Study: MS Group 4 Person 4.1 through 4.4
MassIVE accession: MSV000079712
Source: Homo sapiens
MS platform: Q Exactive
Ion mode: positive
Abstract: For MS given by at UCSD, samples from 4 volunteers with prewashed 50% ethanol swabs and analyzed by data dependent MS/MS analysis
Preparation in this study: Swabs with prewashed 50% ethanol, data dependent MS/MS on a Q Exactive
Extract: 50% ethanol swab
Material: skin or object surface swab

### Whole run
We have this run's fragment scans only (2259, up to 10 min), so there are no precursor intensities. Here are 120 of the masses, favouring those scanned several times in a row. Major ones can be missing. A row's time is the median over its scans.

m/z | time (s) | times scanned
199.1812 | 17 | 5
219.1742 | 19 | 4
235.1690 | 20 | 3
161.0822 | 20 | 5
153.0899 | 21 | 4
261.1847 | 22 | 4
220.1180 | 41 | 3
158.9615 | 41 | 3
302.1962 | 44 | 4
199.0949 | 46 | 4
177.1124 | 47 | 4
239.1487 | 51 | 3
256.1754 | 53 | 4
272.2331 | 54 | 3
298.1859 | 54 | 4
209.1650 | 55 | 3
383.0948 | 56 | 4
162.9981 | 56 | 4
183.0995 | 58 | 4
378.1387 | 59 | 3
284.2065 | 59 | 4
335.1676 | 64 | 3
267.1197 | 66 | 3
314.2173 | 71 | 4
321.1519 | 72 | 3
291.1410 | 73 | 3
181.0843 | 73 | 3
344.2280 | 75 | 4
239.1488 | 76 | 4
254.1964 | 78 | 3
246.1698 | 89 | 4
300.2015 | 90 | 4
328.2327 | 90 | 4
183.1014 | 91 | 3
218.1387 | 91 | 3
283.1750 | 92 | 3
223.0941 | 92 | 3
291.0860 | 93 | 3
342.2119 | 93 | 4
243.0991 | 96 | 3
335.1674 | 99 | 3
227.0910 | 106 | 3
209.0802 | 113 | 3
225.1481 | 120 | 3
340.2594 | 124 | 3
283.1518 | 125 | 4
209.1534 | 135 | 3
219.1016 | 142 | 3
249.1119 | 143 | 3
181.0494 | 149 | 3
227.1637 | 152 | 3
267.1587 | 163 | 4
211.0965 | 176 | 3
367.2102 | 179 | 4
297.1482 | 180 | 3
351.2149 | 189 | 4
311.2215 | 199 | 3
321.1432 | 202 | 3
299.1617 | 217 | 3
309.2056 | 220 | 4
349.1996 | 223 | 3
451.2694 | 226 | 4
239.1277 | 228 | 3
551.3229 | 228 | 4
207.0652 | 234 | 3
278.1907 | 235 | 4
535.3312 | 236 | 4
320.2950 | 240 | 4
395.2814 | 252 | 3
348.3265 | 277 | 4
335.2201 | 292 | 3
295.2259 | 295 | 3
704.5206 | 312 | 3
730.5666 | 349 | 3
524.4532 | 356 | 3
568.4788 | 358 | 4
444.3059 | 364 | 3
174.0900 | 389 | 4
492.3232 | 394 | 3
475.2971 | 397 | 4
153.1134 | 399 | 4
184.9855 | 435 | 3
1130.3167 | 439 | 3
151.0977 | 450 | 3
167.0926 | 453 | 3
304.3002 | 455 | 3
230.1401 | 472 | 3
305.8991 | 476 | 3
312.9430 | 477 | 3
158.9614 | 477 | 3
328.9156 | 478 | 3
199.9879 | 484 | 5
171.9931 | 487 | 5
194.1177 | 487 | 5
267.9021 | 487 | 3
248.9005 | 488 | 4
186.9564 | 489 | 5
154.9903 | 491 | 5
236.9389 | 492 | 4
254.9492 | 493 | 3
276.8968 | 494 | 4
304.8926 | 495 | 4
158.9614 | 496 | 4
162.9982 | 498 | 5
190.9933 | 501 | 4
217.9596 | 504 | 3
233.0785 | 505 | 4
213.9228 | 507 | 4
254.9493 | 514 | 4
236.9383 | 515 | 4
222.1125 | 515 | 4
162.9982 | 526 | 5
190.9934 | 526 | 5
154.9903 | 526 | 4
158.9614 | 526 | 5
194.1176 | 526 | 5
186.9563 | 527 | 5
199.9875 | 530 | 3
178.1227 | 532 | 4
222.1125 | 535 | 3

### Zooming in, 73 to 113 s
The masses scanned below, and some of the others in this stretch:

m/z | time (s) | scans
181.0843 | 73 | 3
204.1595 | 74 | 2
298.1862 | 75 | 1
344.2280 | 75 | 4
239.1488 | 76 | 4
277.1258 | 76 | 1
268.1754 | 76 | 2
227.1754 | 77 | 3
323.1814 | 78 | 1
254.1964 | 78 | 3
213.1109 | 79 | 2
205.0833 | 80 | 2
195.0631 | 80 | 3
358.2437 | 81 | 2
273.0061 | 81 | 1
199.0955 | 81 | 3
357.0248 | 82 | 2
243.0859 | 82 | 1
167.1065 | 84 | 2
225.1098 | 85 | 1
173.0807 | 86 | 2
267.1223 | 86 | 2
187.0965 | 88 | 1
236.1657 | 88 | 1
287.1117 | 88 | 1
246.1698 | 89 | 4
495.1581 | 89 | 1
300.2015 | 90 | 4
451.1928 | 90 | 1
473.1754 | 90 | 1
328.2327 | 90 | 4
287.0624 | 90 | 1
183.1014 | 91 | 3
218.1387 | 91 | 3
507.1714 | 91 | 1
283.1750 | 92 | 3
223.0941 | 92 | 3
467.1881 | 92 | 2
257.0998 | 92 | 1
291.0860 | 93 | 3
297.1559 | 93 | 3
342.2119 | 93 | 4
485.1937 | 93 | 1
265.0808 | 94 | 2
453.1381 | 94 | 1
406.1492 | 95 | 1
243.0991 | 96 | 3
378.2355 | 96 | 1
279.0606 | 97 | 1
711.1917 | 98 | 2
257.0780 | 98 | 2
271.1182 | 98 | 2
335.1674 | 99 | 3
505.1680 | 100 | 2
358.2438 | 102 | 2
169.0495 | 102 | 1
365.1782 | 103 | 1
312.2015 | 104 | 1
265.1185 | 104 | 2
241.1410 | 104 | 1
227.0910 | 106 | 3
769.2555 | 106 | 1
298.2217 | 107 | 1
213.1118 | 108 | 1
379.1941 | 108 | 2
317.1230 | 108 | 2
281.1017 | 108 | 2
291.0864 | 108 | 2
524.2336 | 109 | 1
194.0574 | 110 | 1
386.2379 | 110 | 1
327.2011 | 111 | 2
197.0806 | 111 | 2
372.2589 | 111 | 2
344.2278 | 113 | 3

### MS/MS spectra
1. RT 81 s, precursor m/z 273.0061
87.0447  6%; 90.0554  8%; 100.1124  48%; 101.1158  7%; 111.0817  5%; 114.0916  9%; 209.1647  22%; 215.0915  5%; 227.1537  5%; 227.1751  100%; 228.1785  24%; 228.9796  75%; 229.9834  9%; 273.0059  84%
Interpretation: Low-mass fragments fit 87.0447 C4H7O2+. Formula: undetermined. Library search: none.

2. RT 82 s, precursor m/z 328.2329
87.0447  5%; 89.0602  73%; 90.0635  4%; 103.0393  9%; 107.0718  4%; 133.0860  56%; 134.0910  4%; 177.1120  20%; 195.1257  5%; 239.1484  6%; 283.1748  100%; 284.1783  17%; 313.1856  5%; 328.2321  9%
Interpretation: [M+NH4]+ of C14H30O7; best candidate, uncertain: CCOCCOCCOCCOCCOCCOCCO. Confidence 0.62. Class: Organooxygen compounds.
Chance of each structure for C14H30O7 [M+NH4]+:
CCOCCOCCOCCOCCOCCOCCO, p=62%
other, p=38%
Peaks:
m/z 87.0447 C4H7O2+
m/z 89.0602 C4H9O2+
m/z 103.0393 C4H7O3+
m/z 177.1120 C8H17O4+
m/z 239.1484 C10H23O6+ (loss of C4H11NO)
m/z 283.1748 C12H27O7+ (loss of C2H7N)
m/z 328.2321 precursor

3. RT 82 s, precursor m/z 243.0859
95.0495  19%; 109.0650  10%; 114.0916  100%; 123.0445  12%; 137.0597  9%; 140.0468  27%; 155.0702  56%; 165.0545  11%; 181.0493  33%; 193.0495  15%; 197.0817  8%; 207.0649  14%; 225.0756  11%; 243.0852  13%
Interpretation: Composition C11H15O6+; not identified further. Confidence 1.00. Class: Organooxygen compounds.
Peaks:
m/z 95.0495 C6H7O+ (loss of C5H8O5)
m/z 109.0650 C7H9O+ (loss of C4H6O5)
m/z 123.0445 C7H7O2+ (loss of C4H8O4)
m/z 137.0597 C8H9O2+ (loss of C3H6O4)
m/z 140.0468 C7H8O3+•
m/z 155.0702 C8H11O3+ (loss of C3H4O3)
m/z 165.0545 C9H9O3+ (loss of C2H6O3)
m/z 181.0493 C9H9O4+ (loss of C2H6O2)
m/z 193.0495 C10H9O4+
m/z 197.0817 C10H13O4+ (loss of CH2O2)
m/z 207.0649 C11H11O4+ (loss of 2 H2O)
m/z 225.0756 C11H13O5+ (loss of H2O)
m/z 243.0852 precursor

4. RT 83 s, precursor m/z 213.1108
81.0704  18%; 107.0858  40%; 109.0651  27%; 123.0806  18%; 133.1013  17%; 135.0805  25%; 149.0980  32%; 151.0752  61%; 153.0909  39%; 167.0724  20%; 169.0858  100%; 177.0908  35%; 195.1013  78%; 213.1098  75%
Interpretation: Losses from the precursor: H2O to 195.1013, 2 H2O to 177.0908, C2H4O2 to 153.0909. Low-mass fragments fit 135.0805 C9H11O+, 123.0806 C8H11O+, 109.0651 C7H9O+, 107.0858 C8H11+, 81.0704 C6H9+. Formula: undetermined. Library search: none.

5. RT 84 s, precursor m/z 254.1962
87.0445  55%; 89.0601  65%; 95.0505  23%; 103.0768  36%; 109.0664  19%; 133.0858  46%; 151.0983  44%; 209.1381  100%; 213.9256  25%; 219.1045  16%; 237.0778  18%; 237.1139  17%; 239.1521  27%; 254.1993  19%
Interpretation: C11H28NO5+; most likely C11H24O5 as [M+NH4]+. No structure assigned. Confidence 0.76.
Peaks:
m/z 87.0445 C4H7O2+
m/z 89.0601 C4H9O2+
m/z 209.1381 C9H21O5+ (loss of C2H7N)
m/z 254.1993 precursor

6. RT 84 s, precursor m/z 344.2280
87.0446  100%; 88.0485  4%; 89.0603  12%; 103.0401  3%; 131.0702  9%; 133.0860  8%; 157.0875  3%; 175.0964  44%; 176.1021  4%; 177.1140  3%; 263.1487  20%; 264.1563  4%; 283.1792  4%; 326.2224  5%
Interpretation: Likely heptaethylene glycol, OCCOCCOCCOCCOCCOCCOCCO (C14H30O8, [M+NH4]+). Confidence 0.82. Class: Organooxygen compounds.
Chance of each structure for C14H30O8 [M+NH4]+:
heptaethylene glycol, OCCOCCOCCOCCOCCOCCOCCO, p=82%
other, p=18%
Peaks:
m/z 87.0446 C4H7O2+
m/z 89.0603 C4H9O2+ (piece *CCOCCO)
m/z 131.0702 C6H11O3+
m/z 175.0964 C8H15O4+
m/z 263.1487 C12H23O6+

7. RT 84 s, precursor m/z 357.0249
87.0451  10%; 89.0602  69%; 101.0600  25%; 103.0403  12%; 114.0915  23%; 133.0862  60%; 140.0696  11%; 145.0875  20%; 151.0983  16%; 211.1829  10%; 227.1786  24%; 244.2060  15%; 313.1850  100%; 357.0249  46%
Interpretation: Best ion formula, uncertain: C12H14NaO9S+. Another ion of the same compound would help confirm this.

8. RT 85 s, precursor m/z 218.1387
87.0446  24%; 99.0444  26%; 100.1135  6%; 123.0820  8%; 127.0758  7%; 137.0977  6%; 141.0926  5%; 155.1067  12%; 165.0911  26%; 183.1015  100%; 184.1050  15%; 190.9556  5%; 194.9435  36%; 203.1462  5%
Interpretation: C10H20NO4+; most likely C10H16O4 as [M+NH4]+. No structure assigned. A better scan would help confirm this. Confidence 0.92.
Chance of each structure for C10H16O4 [M+NH4]+:
6,9-dioxo-decanoic acid, CC(=O)CCC(=O)CCCCC(=O)O, p=21%
other, p=79%
Peaks:
m/z 87.0446 C4H7O2+ (loss of C6H13NO2)
m/z 99.0444 C5H7O2+ (loss of C5H13NO2)
m/z 127.0758 C7H11O2+ (loss of C3H9NO2)
m/z 155.1067 C9H15O2+ (loss of CH5NO2)
m/z 165.0911 C10H13O2+ (loss of 2 H2O + NH3)
m/z 183.1015 C10H15O3+ (loss of H2O + NH3)

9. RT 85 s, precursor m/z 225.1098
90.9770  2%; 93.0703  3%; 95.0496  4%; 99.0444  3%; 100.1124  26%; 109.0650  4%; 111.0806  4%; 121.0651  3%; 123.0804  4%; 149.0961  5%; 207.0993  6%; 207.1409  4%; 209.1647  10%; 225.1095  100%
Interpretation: Best ion formula, uncertain: C10H18NaO4+.

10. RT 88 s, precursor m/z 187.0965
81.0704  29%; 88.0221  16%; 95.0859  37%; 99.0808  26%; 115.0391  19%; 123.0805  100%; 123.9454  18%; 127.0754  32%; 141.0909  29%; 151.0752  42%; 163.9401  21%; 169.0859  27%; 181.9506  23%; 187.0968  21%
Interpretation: C9H15O4+; most likely C9H14O4 as [M+H]+. No structure assigned. Confidence 0.77.
Peaks:
m/z 81.0704 C6H9+ (loss of C3H6O4)
m/z 95.0859 C7H11+ (loss of C2H4O4)
m/z 99.0808 C6H11O+ (loss of C3H4O3)
m/z 115.0391 C5H7O3+ (loss of C4H8O)
m/z 123.0805 C8H11O+ (loss of CH2O2 + H2O)
m/z 127.0754 C7H11O2+ (loss of C2H4O2)
m/z 141.0909 C8H13O2+ (loss of CH2O2)
m/z 151.0752 C9H11O2+ (loss of 2 H2O)
m/z 169.0859 C9H13O3+ (loss of H2O)
m/z 187.0968 precursor

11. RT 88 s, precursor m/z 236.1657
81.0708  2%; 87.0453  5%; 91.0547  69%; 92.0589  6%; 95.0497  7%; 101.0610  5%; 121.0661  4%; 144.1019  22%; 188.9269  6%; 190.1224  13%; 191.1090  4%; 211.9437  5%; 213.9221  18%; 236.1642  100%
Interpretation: C14H22NO2+; most likely C14H21NO2 as [M+H]+. No structure assigned. Confidence 0.77.
Peaks:
m/z 91.0547 C7H7+ (loss of C7H15NO2)
m/z 95.0497 C6H7O+ (loss of C8H15NO)
m/z 144.1019 C7H14NO2+ (loss of C7H8)
m/z 190.1224 C12H16NO+ (loss of C2H6O)
m/z 236.1642 precursor

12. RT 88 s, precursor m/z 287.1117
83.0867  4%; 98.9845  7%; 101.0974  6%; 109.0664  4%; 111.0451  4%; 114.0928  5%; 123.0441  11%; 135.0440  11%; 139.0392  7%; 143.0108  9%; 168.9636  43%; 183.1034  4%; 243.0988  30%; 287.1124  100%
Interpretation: Best ion formula, uncertain: C13H19O7+. A better scan would help confirm this.

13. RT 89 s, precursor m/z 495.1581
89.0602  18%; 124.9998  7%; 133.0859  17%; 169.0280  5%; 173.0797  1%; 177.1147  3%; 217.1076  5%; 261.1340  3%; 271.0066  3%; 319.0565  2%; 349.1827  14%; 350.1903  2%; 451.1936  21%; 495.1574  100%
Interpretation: Low-mass fragments fit 89.0602 C4H9O2+. Possible markers: 89.0602 (polyethylene glycol unit). Formula: undetermined. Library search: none.

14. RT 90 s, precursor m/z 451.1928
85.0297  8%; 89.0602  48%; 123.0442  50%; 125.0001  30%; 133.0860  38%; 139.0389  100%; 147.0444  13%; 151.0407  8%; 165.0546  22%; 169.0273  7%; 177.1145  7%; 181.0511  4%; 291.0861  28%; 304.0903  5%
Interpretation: C16H36O12P+; most likely C16H35O12P as [M+H]+. No structure assigned. Confidence 0.74.
Chance of each structure for C16H35O12P [M+H]+:
O=P(O)(O)OCCOCCOCCOCCOCCOCCOCCOCCO (in silico), p=17%
other, p=83%
Peaks:
m/z 89.0602 C4H9O2+
m/z 123.0442 C7H7O2+
m/z 125.0001 C2H6O4P+
m/z 139.0389 C7H7O3+
m/z 147.0444 C9H7O2+
m/z 165.0546 C9H9O3+

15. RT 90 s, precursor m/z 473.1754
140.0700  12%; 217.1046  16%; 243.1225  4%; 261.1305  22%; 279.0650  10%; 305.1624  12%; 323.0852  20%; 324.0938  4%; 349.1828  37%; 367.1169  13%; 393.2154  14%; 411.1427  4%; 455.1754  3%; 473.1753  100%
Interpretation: Appears at about the same time as scan 14, and together they fit one molecule, C16H35O12P, as [M+H]+ there and [M+Na]+ here. So this ion is probably C16H35NaO12P+.
Peaks:
m/z 217.1046 C8H18NaO5+
m/z 243.1225 C12H19O5+
m/z 261.1305 C10H22NaO6+
m/z 349.1828 C14H30NaO8+ (loss of C2H5O4P)
m/z 367.1169 C14H24O9P+
m/z 473.1753 precursor

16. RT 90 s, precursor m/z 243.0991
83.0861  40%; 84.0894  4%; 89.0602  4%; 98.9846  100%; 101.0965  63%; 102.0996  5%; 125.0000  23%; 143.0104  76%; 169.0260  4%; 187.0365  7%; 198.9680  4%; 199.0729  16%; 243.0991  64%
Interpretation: [M+H]+ of C8H19O6P; best candidate, uncertain: 2-butoxyethyl 2-hydroxyethyl hydrogen phosphate, CCCCOCCOP(=O)(O)OCCO. Confidence 0.63. Class: Organic phosphoric acids and derivatives.
Chance of each structure for C8H19O6P [M+H]+:
2-butoxyethyl 2-hydroxyethyl hydrogen phosphate, CCCCOCCOP(=O)(O)OCCO, p=63%
other, p=37%
Peaks:
m/z 83.0861 C6H11+
m/z 98.9846 H4O4P+ (loss of C8H16O2)
m/z 101.0965 C6H13O+ (loss of C2H7O5P)
m/z 125.0000 C2H6O4P+ (loss of C6H14O2)
m/z 143.0104 C2H8O5P+ (loss of C6H12O)
m/z 187.0365 C4H12O6P+ (loss of C4H8)
m/z 199.0729 C6H16O5P+ (loss of C2H4O)
m/z 243.0991 precursor

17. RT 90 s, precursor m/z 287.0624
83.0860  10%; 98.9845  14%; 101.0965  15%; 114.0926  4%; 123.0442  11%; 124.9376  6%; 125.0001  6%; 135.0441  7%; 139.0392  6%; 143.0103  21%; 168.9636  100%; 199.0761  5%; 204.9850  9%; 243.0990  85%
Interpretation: Likely metal adduct ion. Confidence 0.50.

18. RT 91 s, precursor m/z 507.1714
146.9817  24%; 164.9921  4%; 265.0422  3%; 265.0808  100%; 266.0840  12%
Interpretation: Appears at about the same time as scan 16, and together they fit one molecule, C8H19O6P, as [M+H]+ there and [2M+Na]+ here. That would make the ion C16H38NaO12P2+.
Peaks:
m/z 164.9921 C2H7NaO5P+
m/z 265.0808 C8H19NaO6P+

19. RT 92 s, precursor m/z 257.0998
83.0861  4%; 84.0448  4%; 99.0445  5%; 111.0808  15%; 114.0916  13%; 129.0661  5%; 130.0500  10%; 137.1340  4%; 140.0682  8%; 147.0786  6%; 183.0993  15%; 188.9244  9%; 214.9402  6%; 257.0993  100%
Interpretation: Best ion formula, uncertain: C10H18NaO6+. Another ion of the same compound would help confirm this.

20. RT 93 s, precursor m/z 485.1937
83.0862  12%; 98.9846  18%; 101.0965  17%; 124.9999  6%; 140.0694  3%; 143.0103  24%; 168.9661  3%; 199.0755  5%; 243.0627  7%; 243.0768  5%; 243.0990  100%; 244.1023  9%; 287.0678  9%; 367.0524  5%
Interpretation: The ion at 243.0990 would be the monomer if this is a proton-bound dimer. Low-mass fragments fit 101.0965 C6H13O+, 83.0862 C6H11+. Formula: undetermined. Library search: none.

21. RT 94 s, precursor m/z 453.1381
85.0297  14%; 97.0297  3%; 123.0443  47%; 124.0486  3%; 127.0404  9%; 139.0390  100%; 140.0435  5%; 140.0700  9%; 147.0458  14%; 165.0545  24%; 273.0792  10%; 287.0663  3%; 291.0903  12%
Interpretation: Low-mass fragments fit 139.0390 C7H7O3+, 123.0443 C7H7O2+. Formula: undetermined. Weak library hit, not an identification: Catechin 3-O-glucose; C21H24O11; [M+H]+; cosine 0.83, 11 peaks.

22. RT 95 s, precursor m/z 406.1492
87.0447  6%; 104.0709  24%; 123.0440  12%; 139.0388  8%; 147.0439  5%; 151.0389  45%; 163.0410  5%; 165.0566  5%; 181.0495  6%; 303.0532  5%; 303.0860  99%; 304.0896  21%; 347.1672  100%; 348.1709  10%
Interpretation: C20H24NO8+; most likely C20H23NO8 as [M+H]+. No structure assigned. Confidence 0.75.
Chance of each structure for C20H23NO8 [M+H]+:
O=C(O)CCCNCc1c(O)cc(O)c2c1OC(c1ccc(O)c(O)c1)C(O)C2 (in silico), p=14%
other, p=86%
Peaks:
m/z 87.0447 C4H7O2+
m/z 104.0709 C4H10NO2+
m/z 123.0440 C7H7O2+
m/z 139.0388 C7H7O3+
m/z 147.0439 C9H7O2+
m/z 151.0389 C8H7O3+
m/z 181.0495 C9H9O4+
m/z 303.0860 C16H15O6+ (loss of C4H9NO2)

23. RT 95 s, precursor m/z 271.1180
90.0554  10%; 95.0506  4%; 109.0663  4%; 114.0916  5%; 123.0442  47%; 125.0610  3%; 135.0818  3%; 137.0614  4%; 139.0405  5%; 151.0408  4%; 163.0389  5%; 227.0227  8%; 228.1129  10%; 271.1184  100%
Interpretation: Losses from the precursor: HNCO to 228.1129. Low-mass fragments fit 123.0442 C7H7O2+, 114.0916 C6H12NO+, 90.0554 C3H8NO2+. Formula: undetermined. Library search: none.

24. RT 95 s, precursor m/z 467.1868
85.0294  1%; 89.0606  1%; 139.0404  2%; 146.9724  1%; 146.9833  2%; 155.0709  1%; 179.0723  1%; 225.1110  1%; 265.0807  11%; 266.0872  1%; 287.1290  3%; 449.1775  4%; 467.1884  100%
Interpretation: Best ion formula, uncertain: C21H32NaO10+. Another ion of the same compound would help confirm this.

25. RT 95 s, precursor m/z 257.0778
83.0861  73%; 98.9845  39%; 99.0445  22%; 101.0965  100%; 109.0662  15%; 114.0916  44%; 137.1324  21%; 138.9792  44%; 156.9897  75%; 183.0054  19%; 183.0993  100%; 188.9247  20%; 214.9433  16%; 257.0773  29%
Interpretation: C8H18O7P+; most likely C8H17O7P as [M+H]+. No structure assigned. Another ion of the same compound would help confirm this. Confidence 0.71.
Peaks:
m/z 83.0861 C6H11+ (loss of C2H7O7P)
m/z 98.9845 H4O4P+ (loss of C8H14O3)
m/z 99.0445 C5H7O2+
m/z 101.0965 C6H13O+ (loss of C2H5O6P)
m/z 138.9792 C2H4O5P+ (loss of C6H14O2)
m/z 156.9897 C2H6O6P+ (loss of C6H12O)
m/z 183.0054 C4H8O6P+ (loss of C4H10O)
m/z 257.0773 precursor

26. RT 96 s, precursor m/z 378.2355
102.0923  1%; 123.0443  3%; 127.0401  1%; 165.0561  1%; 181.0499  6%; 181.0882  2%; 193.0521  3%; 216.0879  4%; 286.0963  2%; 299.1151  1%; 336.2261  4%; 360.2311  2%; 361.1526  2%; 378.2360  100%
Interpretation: Losses from the precursor: C2H2O to 336.2261. Low-mass fragments fit 123.0443 C7H7O2+. Formula: undetermined. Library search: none.

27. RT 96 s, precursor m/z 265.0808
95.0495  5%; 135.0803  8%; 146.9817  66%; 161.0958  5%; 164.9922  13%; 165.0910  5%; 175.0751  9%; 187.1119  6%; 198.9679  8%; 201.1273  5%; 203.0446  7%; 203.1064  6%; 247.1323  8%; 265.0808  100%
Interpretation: Elutes with scan 16, and the two masses fit one molecule, C8H19O6P, as [M+H]+ there and [M+Na]+ here. The ion is then C8H19NaO6P+.
Chance of each structure for C8H19O6P [M+Na]+:
2-butoxyethyl 2-hydroxyethyl hydrogen phosphate, CCCCOCCOP(=O)(O)OCCO, p=34%
other, p=66%
Peaks:
m/z 95.0495 C6H7O+
m/z 146.9817 C2H5NaO4P+ (loss of C6H14O2)
m/z 164.9922 C2H7NaO5P+ (loss of C6H12O)
m/z 203.0446 C6H13NaO4P+ (loss of C2H6O2)
m/z 265.0808 precursor

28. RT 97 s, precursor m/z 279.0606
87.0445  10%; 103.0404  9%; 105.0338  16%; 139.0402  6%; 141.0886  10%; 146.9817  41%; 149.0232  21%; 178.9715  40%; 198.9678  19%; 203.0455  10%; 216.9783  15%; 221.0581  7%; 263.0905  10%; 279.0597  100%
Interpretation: Elutes with scan 25, and together they fit one molecule, C8H17O7P, as [M+H]+ there and [M+Na]+ here. The ion is then C8H17NaO7P+.
Chance of each structure for C8H17O7P [M+Na]+:
CCCCOCCOP(=O)(O)OCC(=O)O (in silico), p=10%
other, p=90%
Peaks:
m/z 87.0445 C4H7O2+ (loss of C4H10NaO5P)
m/z 105.0338 C7H5O+
m/z 141.0886 C6H14NaO2+ (loss of C2H3O5P)
m/z 146.9817 C2H5NaO4P+ (loss of C6H12O3)
m/z 149.0232 C8H5O3+
m/z 178.9715 C2H5NaO6P+ (loss of C6H12O)
m/z 203.0455 C6H13NaO4P+ (loss of C2H4O3)
m/z 221.0581 C8H14O5P+
m/z 279.0597 precursor

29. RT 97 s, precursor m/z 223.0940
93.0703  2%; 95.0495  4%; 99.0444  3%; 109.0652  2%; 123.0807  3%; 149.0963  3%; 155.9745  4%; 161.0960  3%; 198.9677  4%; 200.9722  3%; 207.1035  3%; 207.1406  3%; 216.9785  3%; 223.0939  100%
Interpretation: This mass peaks at the same time as that of scan 8, and together they fit one molecule, C10H16O4, as [M+NH4]+ there and [M+Na]+ here. So this ion is probably C10H16NaO4+.

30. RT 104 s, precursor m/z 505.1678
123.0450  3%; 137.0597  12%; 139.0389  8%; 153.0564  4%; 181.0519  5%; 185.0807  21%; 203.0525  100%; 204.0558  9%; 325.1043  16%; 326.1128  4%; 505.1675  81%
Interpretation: [M+Na]+ of C23H30O11; a weak lead is Hovetrichoside A, COc1cc(C(CO)C(OC2OC(CO)C(O)C(O)C2O)c2ccc(O)c(OC)c2)ccc1O or something close to it. Confidence 0.61. Class: Stilbenes.
Peaks:
m/z 137.0597 C8H9O2+
m/z 139.0389 C7H7O3+
m/z 185.0807 C9H13O4+
m/z 203.0525 C6H12NaO6+
m/z 325.1043 C17H18NaO5+ (loss of C6H12O6)
m/z 505.1675 precursor

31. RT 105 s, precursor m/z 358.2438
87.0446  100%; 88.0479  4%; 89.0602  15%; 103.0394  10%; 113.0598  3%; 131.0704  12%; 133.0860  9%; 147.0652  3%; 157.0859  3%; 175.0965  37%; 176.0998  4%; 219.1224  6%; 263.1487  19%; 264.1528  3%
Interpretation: Low-mass fragments fit 131.0704 C6H11O3+, 103.0394 C4H7O3+, 89.0602 C4H9O2+, 87.0446 C4H7O2+. Formula: undetermined. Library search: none.

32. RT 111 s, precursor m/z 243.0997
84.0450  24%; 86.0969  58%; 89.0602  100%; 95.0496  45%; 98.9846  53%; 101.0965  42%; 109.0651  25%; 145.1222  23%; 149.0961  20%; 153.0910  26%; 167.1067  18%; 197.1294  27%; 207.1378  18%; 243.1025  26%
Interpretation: Losses from the precursor: H3PO4 to 145.1222. Low-mass fragments fit 149.0961 C10H13O+, 109.0651 C7H9O+, 101.0965 C6H13O+, 95.0496 C6H7O+, 89.0602 C4H9O2+, 86.0969 C5H12N+, 84.0450 C4H6NO+. Possible markers: 89.0602 (polyethylene glycol unit), 86.0969 (leucine or isoleucine immonium), 84.0450 (glutamate or glutamine fragment). Formula: undetermined. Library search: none.

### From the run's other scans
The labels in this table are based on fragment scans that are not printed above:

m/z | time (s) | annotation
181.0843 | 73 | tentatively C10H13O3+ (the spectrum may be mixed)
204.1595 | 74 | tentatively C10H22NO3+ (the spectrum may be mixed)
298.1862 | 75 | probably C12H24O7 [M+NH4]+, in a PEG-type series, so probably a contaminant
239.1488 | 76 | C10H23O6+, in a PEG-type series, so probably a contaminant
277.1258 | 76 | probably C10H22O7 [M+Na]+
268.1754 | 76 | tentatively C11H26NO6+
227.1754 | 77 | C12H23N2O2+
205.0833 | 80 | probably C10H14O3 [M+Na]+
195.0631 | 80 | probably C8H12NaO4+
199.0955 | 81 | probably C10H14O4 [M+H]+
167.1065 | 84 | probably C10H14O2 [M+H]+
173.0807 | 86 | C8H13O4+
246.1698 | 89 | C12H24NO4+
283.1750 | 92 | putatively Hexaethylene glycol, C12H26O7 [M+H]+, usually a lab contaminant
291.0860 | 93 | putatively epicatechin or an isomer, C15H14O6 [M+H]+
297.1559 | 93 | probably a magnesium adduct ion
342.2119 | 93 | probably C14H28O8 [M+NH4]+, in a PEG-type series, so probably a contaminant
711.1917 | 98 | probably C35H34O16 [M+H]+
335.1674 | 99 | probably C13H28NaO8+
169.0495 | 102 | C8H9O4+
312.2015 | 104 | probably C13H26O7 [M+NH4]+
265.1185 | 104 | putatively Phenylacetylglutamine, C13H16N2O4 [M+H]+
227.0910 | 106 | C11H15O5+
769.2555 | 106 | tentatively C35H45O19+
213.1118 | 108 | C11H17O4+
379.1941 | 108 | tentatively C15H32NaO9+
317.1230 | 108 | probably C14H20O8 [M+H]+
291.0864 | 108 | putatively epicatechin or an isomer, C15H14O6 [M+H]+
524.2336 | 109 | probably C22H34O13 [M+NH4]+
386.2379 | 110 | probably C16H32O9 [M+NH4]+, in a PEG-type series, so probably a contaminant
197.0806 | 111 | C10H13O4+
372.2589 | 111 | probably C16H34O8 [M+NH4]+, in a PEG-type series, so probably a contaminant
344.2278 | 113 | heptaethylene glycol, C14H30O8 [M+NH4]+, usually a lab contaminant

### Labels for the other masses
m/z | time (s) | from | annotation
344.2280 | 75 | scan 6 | likely heptaethylene glycol, C14H30O8 [M+NH4]+, usually a lab contaminant
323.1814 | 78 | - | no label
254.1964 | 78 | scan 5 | probably C11H24O5 [M+NH4]+
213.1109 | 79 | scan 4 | no label
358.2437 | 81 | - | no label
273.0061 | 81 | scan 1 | no label
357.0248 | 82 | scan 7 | tentatively C12H14NaO9S+
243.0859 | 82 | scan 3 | C11H15O6+
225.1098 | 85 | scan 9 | tentatively C10H18NaO4+
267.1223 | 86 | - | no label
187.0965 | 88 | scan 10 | probably C9H14O4 [M+H]+
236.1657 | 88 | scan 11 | probably C14H21NO2 [M+H]+
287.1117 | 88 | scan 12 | tentatively C13H19O7+
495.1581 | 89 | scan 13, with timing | probably [M+2Na-H]+ of the molecule that gives 451.1928 (C16H35O12P)
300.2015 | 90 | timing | probably [M+NH4]+ of the molecule that gives 283.1750 (putatively Hexaethylene glycol), usually a lab contaminant
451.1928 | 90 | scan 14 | probably C16H35O12P [M+H]+
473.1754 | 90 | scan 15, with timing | probably [M+Na]+ of the molecule that gives 451.1928 (C16H35O12P)
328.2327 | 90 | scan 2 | tentatively CCOCCOCCOCCOCCOCCOCCO, C14H30O7 [M+NH4]+, usually a lab contaminant
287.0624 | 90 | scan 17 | probably a metal adduct ion
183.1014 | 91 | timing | probably [M+H-H2O]+ of the molecule that gives 218.1387 (C10H16O4)
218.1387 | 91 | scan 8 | probably C10H16O4 [M+NH4]+
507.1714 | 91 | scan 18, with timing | probably [2M+Na]+ of the molecule that gives 243.0991 (C8H19O6P), usually a lab contaminant
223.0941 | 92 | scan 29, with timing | probably [M+Na]+ of the molecule that gives 218.1387 (C10H16O4)
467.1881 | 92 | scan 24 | tentatively C21H32NaO10+
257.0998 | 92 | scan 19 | tentatively C10H18NaO6+
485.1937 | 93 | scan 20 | no label
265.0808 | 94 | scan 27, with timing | probably [M+Na]+ of the molecule that gives 243.0991 (C8H19O6P), usually a lab contaminant
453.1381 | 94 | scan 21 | no label
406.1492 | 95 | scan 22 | probably C20H23NO8 [M+H]+
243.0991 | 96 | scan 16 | tentatively 2-butoxyethyl 2-hydroxyethyl hydrogen phosphate, C8H19O6P [M+H]+, usually a lab contaminant
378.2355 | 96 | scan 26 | no label
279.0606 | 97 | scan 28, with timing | probably [M+Na]+ of the molecule that gives 257.0780 (C8H17O7P)
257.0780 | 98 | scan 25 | probably C8H17O7P [M+H]+
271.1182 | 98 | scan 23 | no label
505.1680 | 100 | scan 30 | tentatively Hovetrichoside A or an isomer, C23H30O11 [M+Na]+
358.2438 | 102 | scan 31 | no label
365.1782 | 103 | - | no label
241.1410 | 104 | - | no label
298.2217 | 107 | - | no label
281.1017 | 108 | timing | probably [M+H-2H2O]+ of the molecule that gives 317.1230 (C14H20O8)
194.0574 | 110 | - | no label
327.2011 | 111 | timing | probably [M+H]+ of the molecule that gives 344.2278 (heptaethylene glycol), usually a lab contaminant

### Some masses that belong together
- At 90 s, 3 masses probably come from one molecule, C16H35O12P: 451.1928 [M+H]+, 473.1754 [M+Na]+ and 495.1581 [M+2Na-H]+.
- At 91 s, 3 masses probably come from one molecule, C10H16O4: 218.1387 [M+NH4]+, 223.0941 [M+Na]+ and 183.1014 [M+H-H2O]+.
- At 92 s, 2 masses probably come from one molecule, putatively Hexaethylene glycol (C12H26O7), usually a lab contaminant: 283.1750 [M+H]+ and 300.2015 [M+NH4]+.
- At 96 s, 3 masses probably come from one molecule, tentatively 2-butoxyethyl 2-hydroxyethyl hydrogen phosphate (C8H19O6P), usually a lab contaminant: 243.0991 [M+H]+, 265.0808 [M+Na]+ and 507.1714 [2M+Na]+.
- At 98 s, 2 masses probably come from one molecule, C8H17O7P: 257.0780 [M+H]+ and 279.0606 [M+Na]+.
- At 108 s, 2 masses probably come from one molecule, C14H20O8: 317.1230 [M+H]+ and 281.1017 [M+H-2H2O]+.
- At 113 s, 2 masses probably come from one molecule, heptaethylene glycol (C14H30O8), usually a lab contaminant: 344.2278 [M+NH4]+ and 327.2011 [M+H]+.